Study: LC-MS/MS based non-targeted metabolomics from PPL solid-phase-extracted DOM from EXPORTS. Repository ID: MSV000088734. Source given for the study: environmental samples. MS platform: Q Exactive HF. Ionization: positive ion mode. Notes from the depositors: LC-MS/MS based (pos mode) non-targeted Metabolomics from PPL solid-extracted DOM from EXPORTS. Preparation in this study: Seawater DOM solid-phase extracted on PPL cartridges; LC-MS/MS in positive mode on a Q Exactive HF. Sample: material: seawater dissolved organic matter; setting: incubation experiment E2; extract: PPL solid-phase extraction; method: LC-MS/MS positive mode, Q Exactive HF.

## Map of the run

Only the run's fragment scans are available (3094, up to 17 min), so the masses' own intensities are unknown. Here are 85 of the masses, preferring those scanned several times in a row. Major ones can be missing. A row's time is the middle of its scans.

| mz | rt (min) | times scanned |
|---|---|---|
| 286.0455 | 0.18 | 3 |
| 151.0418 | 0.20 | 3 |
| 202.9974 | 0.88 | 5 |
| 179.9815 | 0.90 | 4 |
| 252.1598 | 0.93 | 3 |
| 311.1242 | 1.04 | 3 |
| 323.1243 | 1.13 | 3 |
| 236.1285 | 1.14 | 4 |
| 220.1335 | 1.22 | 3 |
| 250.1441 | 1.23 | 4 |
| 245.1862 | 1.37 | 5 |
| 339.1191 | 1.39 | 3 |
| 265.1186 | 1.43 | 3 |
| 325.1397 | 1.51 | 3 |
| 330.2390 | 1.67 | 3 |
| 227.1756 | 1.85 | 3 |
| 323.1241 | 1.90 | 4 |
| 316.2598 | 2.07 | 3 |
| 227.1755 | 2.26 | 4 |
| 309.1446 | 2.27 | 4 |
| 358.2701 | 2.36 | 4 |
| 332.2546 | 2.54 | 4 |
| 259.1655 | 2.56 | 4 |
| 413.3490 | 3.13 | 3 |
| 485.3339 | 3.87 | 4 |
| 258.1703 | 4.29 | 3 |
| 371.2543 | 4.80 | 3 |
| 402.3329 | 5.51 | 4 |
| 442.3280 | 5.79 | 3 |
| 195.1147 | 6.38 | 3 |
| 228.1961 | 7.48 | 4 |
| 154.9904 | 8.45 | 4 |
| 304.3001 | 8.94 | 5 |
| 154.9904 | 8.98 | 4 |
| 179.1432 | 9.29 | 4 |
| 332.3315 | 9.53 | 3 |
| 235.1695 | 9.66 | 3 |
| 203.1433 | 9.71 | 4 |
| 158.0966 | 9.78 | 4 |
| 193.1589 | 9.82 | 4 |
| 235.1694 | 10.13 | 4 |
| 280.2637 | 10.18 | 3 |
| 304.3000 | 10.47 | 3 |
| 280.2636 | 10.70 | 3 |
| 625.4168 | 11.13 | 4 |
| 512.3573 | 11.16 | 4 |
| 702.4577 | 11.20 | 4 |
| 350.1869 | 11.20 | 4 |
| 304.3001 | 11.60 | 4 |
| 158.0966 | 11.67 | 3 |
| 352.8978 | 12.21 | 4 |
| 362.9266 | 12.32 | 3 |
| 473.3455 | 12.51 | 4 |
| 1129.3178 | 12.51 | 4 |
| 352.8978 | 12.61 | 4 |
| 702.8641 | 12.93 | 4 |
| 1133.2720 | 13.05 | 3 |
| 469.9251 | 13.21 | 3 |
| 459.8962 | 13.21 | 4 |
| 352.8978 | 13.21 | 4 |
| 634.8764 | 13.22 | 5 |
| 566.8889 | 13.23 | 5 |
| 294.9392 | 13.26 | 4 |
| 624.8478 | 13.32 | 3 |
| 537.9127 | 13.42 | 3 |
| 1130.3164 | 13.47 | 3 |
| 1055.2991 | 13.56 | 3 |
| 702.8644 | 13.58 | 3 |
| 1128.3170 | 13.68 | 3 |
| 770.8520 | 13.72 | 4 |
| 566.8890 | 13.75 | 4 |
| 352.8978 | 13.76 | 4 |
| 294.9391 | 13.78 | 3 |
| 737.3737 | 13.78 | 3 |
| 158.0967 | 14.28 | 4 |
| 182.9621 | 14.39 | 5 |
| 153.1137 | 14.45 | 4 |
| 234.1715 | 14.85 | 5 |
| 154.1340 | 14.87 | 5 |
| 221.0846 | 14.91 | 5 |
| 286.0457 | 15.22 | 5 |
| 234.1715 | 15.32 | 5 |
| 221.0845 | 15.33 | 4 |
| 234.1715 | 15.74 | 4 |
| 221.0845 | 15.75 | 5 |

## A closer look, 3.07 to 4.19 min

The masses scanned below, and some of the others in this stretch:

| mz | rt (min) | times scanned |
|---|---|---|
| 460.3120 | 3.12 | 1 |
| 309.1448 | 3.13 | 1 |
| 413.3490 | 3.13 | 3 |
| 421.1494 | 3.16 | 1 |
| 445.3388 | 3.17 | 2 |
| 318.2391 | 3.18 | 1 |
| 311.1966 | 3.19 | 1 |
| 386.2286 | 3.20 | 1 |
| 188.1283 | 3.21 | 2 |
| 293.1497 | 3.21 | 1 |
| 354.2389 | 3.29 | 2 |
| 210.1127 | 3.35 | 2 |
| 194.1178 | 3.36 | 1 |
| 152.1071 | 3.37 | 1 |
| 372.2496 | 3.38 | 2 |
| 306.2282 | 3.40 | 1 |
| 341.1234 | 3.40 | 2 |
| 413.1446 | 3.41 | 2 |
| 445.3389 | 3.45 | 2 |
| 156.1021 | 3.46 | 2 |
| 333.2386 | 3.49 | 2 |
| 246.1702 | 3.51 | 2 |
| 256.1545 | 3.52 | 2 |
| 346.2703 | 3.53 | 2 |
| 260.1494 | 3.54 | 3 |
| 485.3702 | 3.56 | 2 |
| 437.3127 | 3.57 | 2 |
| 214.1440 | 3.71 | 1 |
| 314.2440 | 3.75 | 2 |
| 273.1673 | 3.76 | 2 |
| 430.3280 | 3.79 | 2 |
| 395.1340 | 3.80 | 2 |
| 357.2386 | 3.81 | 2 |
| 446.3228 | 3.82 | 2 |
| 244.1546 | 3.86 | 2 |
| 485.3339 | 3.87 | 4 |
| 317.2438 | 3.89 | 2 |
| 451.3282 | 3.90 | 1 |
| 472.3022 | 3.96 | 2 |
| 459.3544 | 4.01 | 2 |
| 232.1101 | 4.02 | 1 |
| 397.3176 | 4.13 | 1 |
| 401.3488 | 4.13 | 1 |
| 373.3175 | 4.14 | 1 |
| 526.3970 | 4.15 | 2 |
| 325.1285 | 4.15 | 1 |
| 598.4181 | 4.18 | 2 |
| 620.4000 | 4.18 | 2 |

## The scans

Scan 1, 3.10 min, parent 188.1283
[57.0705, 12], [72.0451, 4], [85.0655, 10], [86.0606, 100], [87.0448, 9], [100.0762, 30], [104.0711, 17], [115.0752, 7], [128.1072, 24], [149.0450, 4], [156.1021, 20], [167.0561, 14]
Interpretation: C9H18NO3+; most likely C9H17NO3 as [M+H]+. No structure assigned. Confidence 0.96.
Fragment ions: 156.1021 C8H14NO2+ (CH4O lost) | 128.1072 C7H14NO+ (C2H4O2 lost) | 115.0752 C6H11O2+ (C3H7NO lost) | 104.0711 C4H10NO2+ (C5H8O lost) | 100.0762 C5H10NO+ (C4H8O2 lost) | 87.0448 C4H7O2+ | 86.0606 C4H8NO+ | 85.0655 C5H9O+ | 57.0705 C4H9+

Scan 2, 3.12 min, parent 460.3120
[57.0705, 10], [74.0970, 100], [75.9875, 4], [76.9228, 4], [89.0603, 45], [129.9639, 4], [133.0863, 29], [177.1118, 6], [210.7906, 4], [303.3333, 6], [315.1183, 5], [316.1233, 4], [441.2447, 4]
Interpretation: Best ion formula, uncertain: C20H46NO10+. Confidence 0.57.
Fragment ions: 133.0863 C6H13O3+ | 89.0603 C4H9O2+ | 57.0705 C4H9+

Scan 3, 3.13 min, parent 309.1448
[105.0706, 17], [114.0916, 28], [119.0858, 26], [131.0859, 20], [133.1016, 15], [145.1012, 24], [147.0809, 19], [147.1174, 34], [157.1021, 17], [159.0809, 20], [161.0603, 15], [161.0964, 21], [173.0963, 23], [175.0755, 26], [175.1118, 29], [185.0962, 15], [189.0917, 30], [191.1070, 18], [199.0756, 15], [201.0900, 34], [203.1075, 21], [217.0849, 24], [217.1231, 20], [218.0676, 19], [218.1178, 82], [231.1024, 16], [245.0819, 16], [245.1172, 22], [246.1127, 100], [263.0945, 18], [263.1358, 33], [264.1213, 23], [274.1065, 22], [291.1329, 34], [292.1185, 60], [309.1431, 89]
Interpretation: Losses from the precursor: NH3 to 292.1185. Tentative formulas, best first: C15H21N2O5+, score 0.92. Top candidate: [M+H]+ of C15H20N2O5. Assuming C15H21N2O5+: assigned ions: 292.1185 C15H18NO5+, 246.1127 C14H16NO3+, 245.0819 C14H13O4+, 231.1024 C14H15O3+, 218.1178 C13H16NO2+, 217.1231 C14H17O2+, 203.1075 C13H15O2+, 199.0756 C13H11O2+, 191.1070 C12H15O2+, 189.0917 C12H13O2+, 185.0962 C13H13O+, 175.1118 C12H15O+, 175.0755 C11H11O2+, 173.0963 C12H13O+, 161.0964 C11H13O+, 161.0603 C10H9O2+, 159.0809 C11H11O+, 157.1021 C12H13+, 147.1174 C11H15+, 147.0809 C10H11O+, 145.1012 C11H13+, 133.1016 C10H13+, 131.0859 C10H11+, 119.0858 C9H11+, 114.0916 C6H12NO+, 105.0706 C8H9+. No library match.

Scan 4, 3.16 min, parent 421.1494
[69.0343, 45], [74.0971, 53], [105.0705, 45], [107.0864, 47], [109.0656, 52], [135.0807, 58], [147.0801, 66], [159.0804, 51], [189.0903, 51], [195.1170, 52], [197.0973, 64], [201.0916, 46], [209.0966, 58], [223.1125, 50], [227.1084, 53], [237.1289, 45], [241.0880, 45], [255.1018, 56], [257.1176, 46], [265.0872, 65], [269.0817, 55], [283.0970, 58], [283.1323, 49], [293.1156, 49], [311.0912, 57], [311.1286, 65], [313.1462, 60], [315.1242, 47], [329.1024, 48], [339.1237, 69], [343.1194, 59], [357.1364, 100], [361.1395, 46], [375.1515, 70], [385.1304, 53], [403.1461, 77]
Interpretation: Best ion formula, uncertain: C21H25O9+. Confidence 0.83.
Fragment ions: 385.1304 C21H21O7+ (2 H2O lost) | 343.1194 C19H19O6+ (C2H6O3 lost) | 339.1237 C20H19O5+ | 329.1024 C18H17O6+ (C3H8O3 lost) | 315.1242 C18H19O5+ | 311.1286 C19H19O4+ | 283.0970 C17H15O4+ | 269.0817 C16H13O4+ | 257.1176 C16H17O3+ | 255.1018 C16H15O3+ | 237.1289 C17H17O+ | 227.1084 C15H15O2+ | 223.1125 C16H15O+ | 209.0966 C15H13O+ | 201.0916 C13H13O2+ | 197.0973 C14H13O+ | 195.1170 C15H15+ | 159.0804 C11H11O+ | 147.0801 C10H11O+ | 135.0807 C9H11O+ | 109.0656 C7H9O+ | 107.0864 C8H11+ | 105.0705 C8H9+ | 69.0343 C4H5O+

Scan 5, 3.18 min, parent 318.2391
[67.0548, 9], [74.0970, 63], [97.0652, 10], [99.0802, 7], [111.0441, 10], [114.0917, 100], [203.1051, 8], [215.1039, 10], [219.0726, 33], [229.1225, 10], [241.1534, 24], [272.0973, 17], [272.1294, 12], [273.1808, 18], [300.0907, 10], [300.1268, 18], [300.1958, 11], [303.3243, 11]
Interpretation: Best ion formula, uncertain: C15H32N3O4+. A better scan would help confirm this. Confidence 0.81.
Fragment ions: 114.0917 C6H12NO+ | 111.0441 C6H7O2+ | 99.0802 C6H11O+ | 97.0652 C6H9O+ | 74.0970 C4H12N+ | 67.0548 C5H7+

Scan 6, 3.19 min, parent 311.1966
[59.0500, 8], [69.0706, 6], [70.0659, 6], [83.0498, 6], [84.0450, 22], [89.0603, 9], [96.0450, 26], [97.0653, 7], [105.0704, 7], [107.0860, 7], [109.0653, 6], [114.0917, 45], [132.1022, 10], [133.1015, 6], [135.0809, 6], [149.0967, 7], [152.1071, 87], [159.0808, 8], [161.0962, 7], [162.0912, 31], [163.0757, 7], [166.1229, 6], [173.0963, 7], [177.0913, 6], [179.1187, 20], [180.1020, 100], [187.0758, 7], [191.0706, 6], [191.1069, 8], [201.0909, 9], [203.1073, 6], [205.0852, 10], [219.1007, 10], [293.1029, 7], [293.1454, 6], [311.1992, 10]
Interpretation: C16H27N2O4+; most likely C16H26N2O4 as [M+H]+. No structure assigned. Confidence 0.85.
Fragment ions: 311.1992 C16H27N2O4+ precursor | 203.1073 C13H15O2+ | 201.0909 C13H13O2+ | 191.1069 C12H15O2+ | 180.1020 C10H14NO2+ | 179.1187 C10H15N2O+ | 177.0913 C11H13O2+ | 166.1229 C10H16NO+ | 163.0757 C10H11O2+ | 162.0912 C10H12NO+ | 161.0962 C11H13O+ | 159.0808 C11H11O+ | 152.1071 C9H14NO+ | 149.0967 C10H13O+ | 135.0809 C9H11O+ | 133.1015 C10H13+ | 132.1022 C6H14NO2+ | 114.0917 C6H12NO+ | 109.0653 C7H9O+ | 107.0860 C8H11+ | 105.0704 C8H9+ | 97.0653 C6H9O+ | 96.0450 C5H6NO+ | 84.0450 C4H6NO+ | 83.0498 C5H7O+ | 70.0659 C4H8N+ | 69.0706 C5H9+ | 59.0500 C3H7O+

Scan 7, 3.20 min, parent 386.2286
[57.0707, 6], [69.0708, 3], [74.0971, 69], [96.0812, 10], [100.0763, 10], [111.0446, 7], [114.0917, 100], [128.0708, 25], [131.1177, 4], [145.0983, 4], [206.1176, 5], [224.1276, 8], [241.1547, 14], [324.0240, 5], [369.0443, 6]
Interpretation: C18H32N3O6+; most likely C18H31N3O6 as [M+H]+. No structure assigned. A better scan would help confirm this. Confidence 0.76.
Fragment ions: 241.1547 C12H21N2O3+ | 206.1176 C12H16NO2+ | 128.0708 C6H10NO2+ | 114.0917 C6H12NO+ | 111.0446 C6H7O2+ | 100.0763 C5H10NO+ | 96.0812 C6H10N+ | 74.0971 C4H12N+ | 57.0707 C4H9+

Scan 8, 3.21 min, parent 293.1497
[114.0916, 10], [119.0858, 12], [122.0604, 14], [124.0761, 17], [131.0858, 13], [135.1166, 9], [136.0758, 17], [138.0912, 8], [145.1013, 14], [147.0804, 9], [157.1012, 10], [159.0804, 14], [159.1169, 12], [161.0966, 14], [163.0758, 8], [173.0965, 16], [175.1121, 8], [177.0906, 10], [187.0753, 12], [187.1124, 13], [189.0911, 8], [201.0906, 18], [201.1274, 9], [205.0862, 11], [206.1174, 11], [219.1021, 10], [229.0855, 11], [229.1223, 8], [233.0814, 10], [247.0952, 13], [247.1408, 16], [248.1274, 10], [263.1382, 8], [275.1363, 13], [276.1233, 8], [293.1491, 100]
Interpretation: Best ion formula, uncertain: C15H21N2O4+. A better scan would help confirm this. Confidence 0.82.
Fragment ions: 293.1491 C15H21N2O4+ precursor | 276.1233 C15H18NO4+ (NH3 lost) | 233.0814 C13H13O4+ (C2H8N2 lost) | 219.1021 C13H15O3+ (C2H6N2O lost) | 206.1174 C12H16NO2+ (C3H5NO2 lost) | 205.0862 C12H13O3+ (C3H8N2O lost) | 201.1274 C14H17O+ (CH4N2O3 lost) | 189.0911 C12H13O2+ | 187.1124 C13H15O+ | 187.0753 C12H11O2+ | 175.1121 C12H15O+ | 173.0965 C12H13O+ | 163.0758 C10H11O2+ | 161.0966 C11H13O+ | 159.1169 C12H15+ | 159.0804 C11H11O+ | 157.1012 C12H13+ | 147.0804 C10H11O+ | 145.1013 C11H13+ | 138.0912 C8H12NO+ | 136.0758 C8H10NO+ | 135.1166 C10H15+ | 131.0858 C10H11+ | 124.0761 C7H10NO+ | 122.0604 C7H8NO+ | 119.0858 C9H11+ | 114.0916 C6H12NO+

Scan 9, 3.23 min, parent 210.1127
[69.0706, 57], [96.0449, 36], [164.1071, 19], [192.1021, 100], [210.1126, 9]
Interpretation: Ion formula C11H16NO3+; adduct and structure open. Confidence 1.00.
Fragment ions: 210.1126 C11H16NO3+ precursor | 192.1021 C11H14NO2+ (H2O lost) | 164.1071 C10H14NO+ (CH2O2 lost) | 96.0449 C5H6NO+ | 69.0706 C5H9+

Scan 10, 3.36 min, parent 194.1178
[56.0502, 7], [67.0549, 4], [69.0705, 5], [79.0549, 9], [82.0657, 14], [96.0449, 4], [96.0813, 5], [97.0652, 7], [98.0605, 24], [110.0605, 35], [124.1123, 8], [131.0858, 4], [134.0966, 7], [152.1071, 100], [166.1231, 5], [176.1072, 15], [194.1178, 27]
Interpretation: Ion formula C11H16NO2+; adduct and structure open. Confidence 1.00.
Fragment ions: 194.1178 C11H16NO2+ precursor | 176.1072 C11H14NO+ (H2O lost) | 166.1231 C10H16NO+ (CO lost) | 152.1071 C9H14NO+ (C2H2O lost) | 134.0966 C9H12N+ (C2H4O2 lost) | 124.1123 C8H14N+ (C3H2O2 lost) | 110.0605 C6H8NO+ (C5H8O lost) | 98.0605 C5H8NO+ (C6H8O lost) | 97.0652 C6H9O+ (C5H7NO lost) | 96.0813 C6H10N+ (C5H6O2 lost) | 82.0657 C5H8N+ | 79.0549 C6H7+ | 69.0705 C5H9+ | 56.0502 C3H6N+

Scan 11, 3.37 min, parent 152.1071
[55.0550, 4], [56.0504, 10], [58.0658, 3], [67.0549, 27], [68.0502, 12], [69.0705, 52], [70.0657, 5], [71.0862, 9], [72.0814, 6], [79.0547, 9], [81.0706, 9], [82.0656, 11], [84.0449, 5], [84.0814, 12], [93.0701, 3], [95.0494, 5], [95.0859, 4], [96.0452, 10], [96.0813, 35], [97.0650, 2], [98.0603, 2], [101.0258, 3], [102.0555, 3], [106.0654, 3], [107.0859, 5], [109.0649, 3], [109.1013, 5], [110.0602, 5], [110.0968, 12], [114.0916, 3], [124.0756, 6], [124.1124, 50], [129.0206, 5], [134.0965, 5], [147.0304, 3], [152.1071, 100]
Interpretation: Ion formula C9H14NO+; adduct and structure open. Confidence 1.00.
Fragment ions: 152.1071 C9H14NO+ precursor | 134.0965 C9H12N+ (H2O lost) | 124.1124 C8H14N+ (CO lost) | 124.0756 C7H10NO+ (C2H4 lost) | 114.0916 C6H12NO+ (C3H2 lost) | 110.0968 C7H12N+ (C2H2O lost) | 110.0602 C6H8NO+ (C3H6 lost) | 109.1013 C8H13+ (HNCO lost) | 109.0649 C7H9O+ (C2H5N lost) | 107.0859 C8H11+ (CH3NO lost) | 106.0654 C7H8N+ (C2H6O lost) | 98.0603 C5H8NO+ (C4H6 lost) | 97.0650 C6H9O+ (C3H5N lost) | 96.0813 C6H10N+ (C3H4O lost) | 96.0452 C5H6NO+ (C4H8 lost) | 95.0859 C7H11+ (C2H3NO lost) | 95.0494 C6H7O+ (C3H7N lost) | 93.0701 C7H9+ (C2H5NO lost) | 84.0814 C5H10N+ (C4H4O lost) | 84.0449 C4H6NO+ (C5H8 lost) | 82.0656 C5H8N+ (C4H6O lost) | 81.0706 C6H9+ (C3H5NO lost) | 79.0547 C6H7+ (C3H7NO lost) | 72.0814 C4H10N+ (C5H4O lost) | 71.0862 C5H11+ (C4H3NO lost) | 70.0657 C4H8N+ (C5H6O lost) | 69.0705 C5H9+ (C4H5NO lost) | 68.0502 C4H6N+ (C5H8O lost) | 67.0549 C5H7+ (C4H7NO lost) | 58.0658 C3H8N+ (C6H6O lost) | 56.0504 C3H6N+ (C6H8O lost) | 55.0550 C4H7+ (C5H7NO lost)

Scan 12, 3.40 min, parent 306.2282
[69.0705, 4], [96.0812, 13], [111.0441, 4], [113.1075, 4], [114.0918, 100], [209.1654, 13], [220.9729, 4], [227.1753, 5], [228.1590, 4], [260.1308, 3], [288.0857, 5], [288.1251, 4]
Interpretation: Small ions: 114.0918 C6H12NO+, 96.0812 C6H10N+. Tentative formulas, best first: C15H32NO5+, score 0.35. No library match.

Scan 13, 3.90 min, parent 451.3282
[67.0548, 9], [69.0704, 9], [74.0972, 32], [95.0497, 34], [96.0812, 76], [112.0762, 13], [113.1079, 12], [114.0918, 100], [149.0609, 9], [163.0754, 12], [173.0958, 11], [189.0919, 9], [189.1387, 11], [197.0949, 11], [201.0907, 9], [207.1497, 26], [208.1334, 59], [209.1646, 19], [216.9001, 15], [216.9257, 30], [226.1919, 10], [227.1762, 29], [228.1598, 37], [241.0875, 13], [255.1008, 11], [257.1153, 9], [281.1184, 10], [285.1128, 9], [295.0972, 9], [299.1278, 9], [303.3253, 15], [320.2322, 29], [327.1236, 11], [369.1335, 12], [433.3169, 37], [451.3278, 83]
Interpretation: C24H43N4O4+; most likely C24H42N4O4 as [M+H]+. No structure assigned. Confidence 0.74.
Fragment ions: 451.3278 C24H43N4O4+ precursor | 241.0875 C15H13O3+ | 228.1598 C12H22NO3+ | 227.1762 C12H23N2O2+ | 226.1919 C12H24N3O+ | 209.1646 C12H21N2O+ | 208.1334 C12H18NO2+ | 207.1497 C12H19N2O+ | 197.0949 C12H11N3+• | 189.1387 C12H17N2+ | 189.0919 C12H13O2+ | 173.0958 C12H13O+ | 163.0754 C10H11O2+ | 149.0609 C9H9O2+ | 114.0918 C6H12NO+ | 113.1079 C6H13N2+ | 112.0762 C6H10NO+ | 96.0812 C6H10N+ | 95.0497 C6H7O+ | 74.0972 C4H12N+ | 69.0704 C5H9+ | 67.0548 C5H7+

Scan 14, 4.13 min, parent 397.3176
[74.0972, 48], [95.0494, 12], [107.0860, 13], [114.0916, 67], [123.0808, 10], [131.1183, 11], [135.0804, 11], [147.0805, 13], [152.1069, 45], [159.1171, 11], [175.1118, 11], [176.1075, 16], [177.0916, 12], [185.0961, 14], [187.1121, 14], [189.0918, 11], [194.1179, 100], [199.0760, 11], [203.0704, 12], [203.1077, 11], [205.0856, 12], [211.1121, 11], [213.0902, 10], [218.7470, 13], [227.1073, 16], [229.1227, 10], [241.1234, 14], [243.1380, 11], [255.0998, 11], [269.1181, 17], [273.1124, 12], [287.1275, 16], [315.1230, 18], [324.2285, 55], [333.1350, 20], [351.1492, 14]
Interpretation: Small ions: 159.1171 C12H15+, 147.0805 C10H11O+, 131.1183 C6H15N2O+, 123.0808 C8H11O+, 114.0916 C6H12NO+, 107.0860 C8H11+, 95.0494 C6H7O+, 74.0972 C4H12N+. Tentative formulas, best first: C21H41N4O3+, score 0.38. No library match.

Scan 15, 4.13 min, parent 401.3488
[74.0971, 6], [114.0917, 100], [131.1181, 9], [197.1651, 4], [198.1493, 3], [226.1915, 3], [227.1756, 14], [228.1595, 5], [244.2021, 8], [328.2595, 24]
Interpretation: Small ions: 131.1181 C6H15N2O+, 114.0917 C6H12NO+, 74.0971 C4H12N+. Tentative formulas, best first: C21H45N4O3+, score 0.19. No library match.

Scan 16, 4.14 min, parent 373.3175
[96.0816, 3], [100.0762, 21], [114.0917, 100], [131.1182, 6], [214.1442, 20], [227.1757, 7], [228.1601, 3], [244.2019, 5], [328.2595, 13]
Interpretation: Losses from the precursor: C2H7N to 328.2595. Small ions: 131.1182 C6H15N2O+, 114.0917 C6H12NO+, 100.0762 C5H10NO+. Tentative formulas, best first: C19H41N4O3+, score 0.36. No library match.

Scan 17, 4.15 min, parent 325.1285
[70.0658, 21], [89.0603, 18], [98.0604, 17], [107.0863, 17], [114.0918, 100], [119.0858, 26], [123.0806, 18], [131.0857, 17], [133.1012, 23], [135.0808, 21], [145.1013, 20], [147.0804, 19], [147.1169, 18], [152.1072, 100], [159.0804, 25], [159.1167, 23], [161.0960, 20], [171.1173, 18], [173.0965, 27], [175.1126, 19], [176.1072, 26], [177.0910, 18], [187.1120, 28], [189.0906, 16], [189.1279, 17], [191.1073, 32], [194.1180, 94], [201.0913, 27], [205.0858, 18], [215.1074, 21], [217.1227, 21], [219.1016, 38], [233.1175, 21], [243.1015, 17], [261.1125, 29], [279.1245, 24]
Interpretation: Losses from the precursor: CH2O2 to 279.1245, CH2O2 + H2O to 261.1125. Small ions: 152.1072 C9H14NO+, 145.1013 C11H13+, 135.0808 C9H11O+, 131.0857 C10H11+, 123.0806 C8H11O+, 119.0858 C9H11+, 114.0918 C6H12NO+, 107.0863 C8H11+, 98.0604 C5H8NO+, 89.0603 C4H9O2+, 70.0658 C4H8N+. Commonly read as 89.0603 (polyethylene glycol unit), 70.0658 (proline immonium), though other structures fit. Formula: undetermined. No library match.

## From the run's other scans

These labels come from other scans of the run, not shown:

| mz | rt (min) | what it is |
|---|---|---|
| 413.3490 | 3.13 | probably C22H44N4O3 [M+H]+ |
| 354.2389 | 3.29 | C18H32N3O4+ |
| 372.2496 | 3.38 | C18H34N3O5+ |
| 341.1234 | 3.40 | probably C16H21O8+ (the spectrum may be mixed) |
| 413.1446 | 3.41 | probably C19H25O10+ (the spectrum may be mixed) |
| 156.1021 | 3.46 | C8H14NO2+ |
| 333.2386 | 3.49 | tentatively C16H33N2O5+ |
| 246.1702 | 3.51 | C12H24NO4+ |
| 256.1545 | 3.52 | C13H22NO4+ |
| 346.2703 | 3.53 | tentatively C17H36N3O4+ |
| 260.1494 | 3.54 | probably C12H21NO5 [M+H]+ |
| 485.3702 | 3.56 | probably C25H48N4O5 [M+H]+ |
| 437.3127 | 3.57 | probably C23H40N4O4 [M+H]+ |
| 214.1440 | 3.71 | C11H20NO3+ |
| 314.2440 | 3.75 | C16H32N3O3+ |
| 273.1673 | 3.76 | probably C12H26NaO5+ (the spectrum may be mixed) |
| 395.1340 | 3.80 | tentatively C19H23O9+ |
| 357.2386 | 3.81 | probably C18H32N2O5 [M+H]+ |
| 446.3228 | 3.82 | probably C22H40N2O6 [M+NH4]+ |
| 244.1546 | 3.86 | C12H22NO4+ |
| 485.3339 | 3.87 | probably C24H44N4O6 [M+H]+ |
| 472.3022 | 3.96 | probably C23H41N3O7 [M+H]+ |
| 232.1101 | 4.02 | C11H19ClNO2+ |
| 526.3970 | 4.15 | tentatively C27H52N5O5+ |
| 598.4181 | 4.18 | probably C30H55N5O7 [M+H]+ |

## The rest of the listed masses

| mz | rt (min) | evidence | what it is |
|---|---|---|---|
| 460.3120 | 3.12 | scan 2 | tentatively C20H46NO10+ |
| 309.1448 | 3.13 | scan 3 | unassigned |
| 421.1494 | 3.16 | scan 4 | tentatively C21H25O9+ |
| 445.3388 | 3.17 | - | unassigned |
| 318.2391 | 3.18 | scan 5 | tentatively C15H32N3O4+ |
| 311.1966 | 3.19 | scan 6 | probably C16H26N2O4 [M+H]+ |
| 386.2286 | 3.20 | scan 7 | probably C18H31N3O6 [M+H]+ |
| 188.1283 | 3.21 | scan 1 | probably C9H17NO3 [M+H]+ |
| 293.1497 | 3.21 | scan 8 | tentatively C15H21N2O4+ |
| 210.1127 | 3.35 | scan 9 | C11H16NO3+ |
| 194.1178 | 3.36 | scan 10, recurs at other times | C11H16NO2+ (perhaps background, or a peak's tail) |
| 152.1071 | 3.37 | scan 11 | C9H14NO+ |
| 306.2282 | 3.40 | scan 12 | unassigned |
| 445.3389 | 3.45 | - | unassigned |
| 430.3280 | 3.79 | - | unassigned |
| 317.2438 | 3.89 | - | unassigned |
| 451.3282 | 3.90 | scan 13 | probably C24H42N4O4 [M+H]+ |
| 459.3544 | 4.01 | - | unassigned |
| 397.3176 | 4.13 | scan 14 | unassigned |
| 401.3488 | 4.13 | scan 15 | unassigned |
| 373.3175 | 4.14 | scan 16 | unassigned |
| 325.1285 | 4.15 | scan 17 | unassigned |
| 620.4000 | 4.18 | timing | probably [M+Na]+ of the molecule that gives 598.4181 (C30H55N5O7) |

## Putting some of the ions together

- At 4.18 min, 2 masses probably come from one molecule, C30H55N5O7: 598.4181 [M+H]+ and 620.4000 [M+Na]+.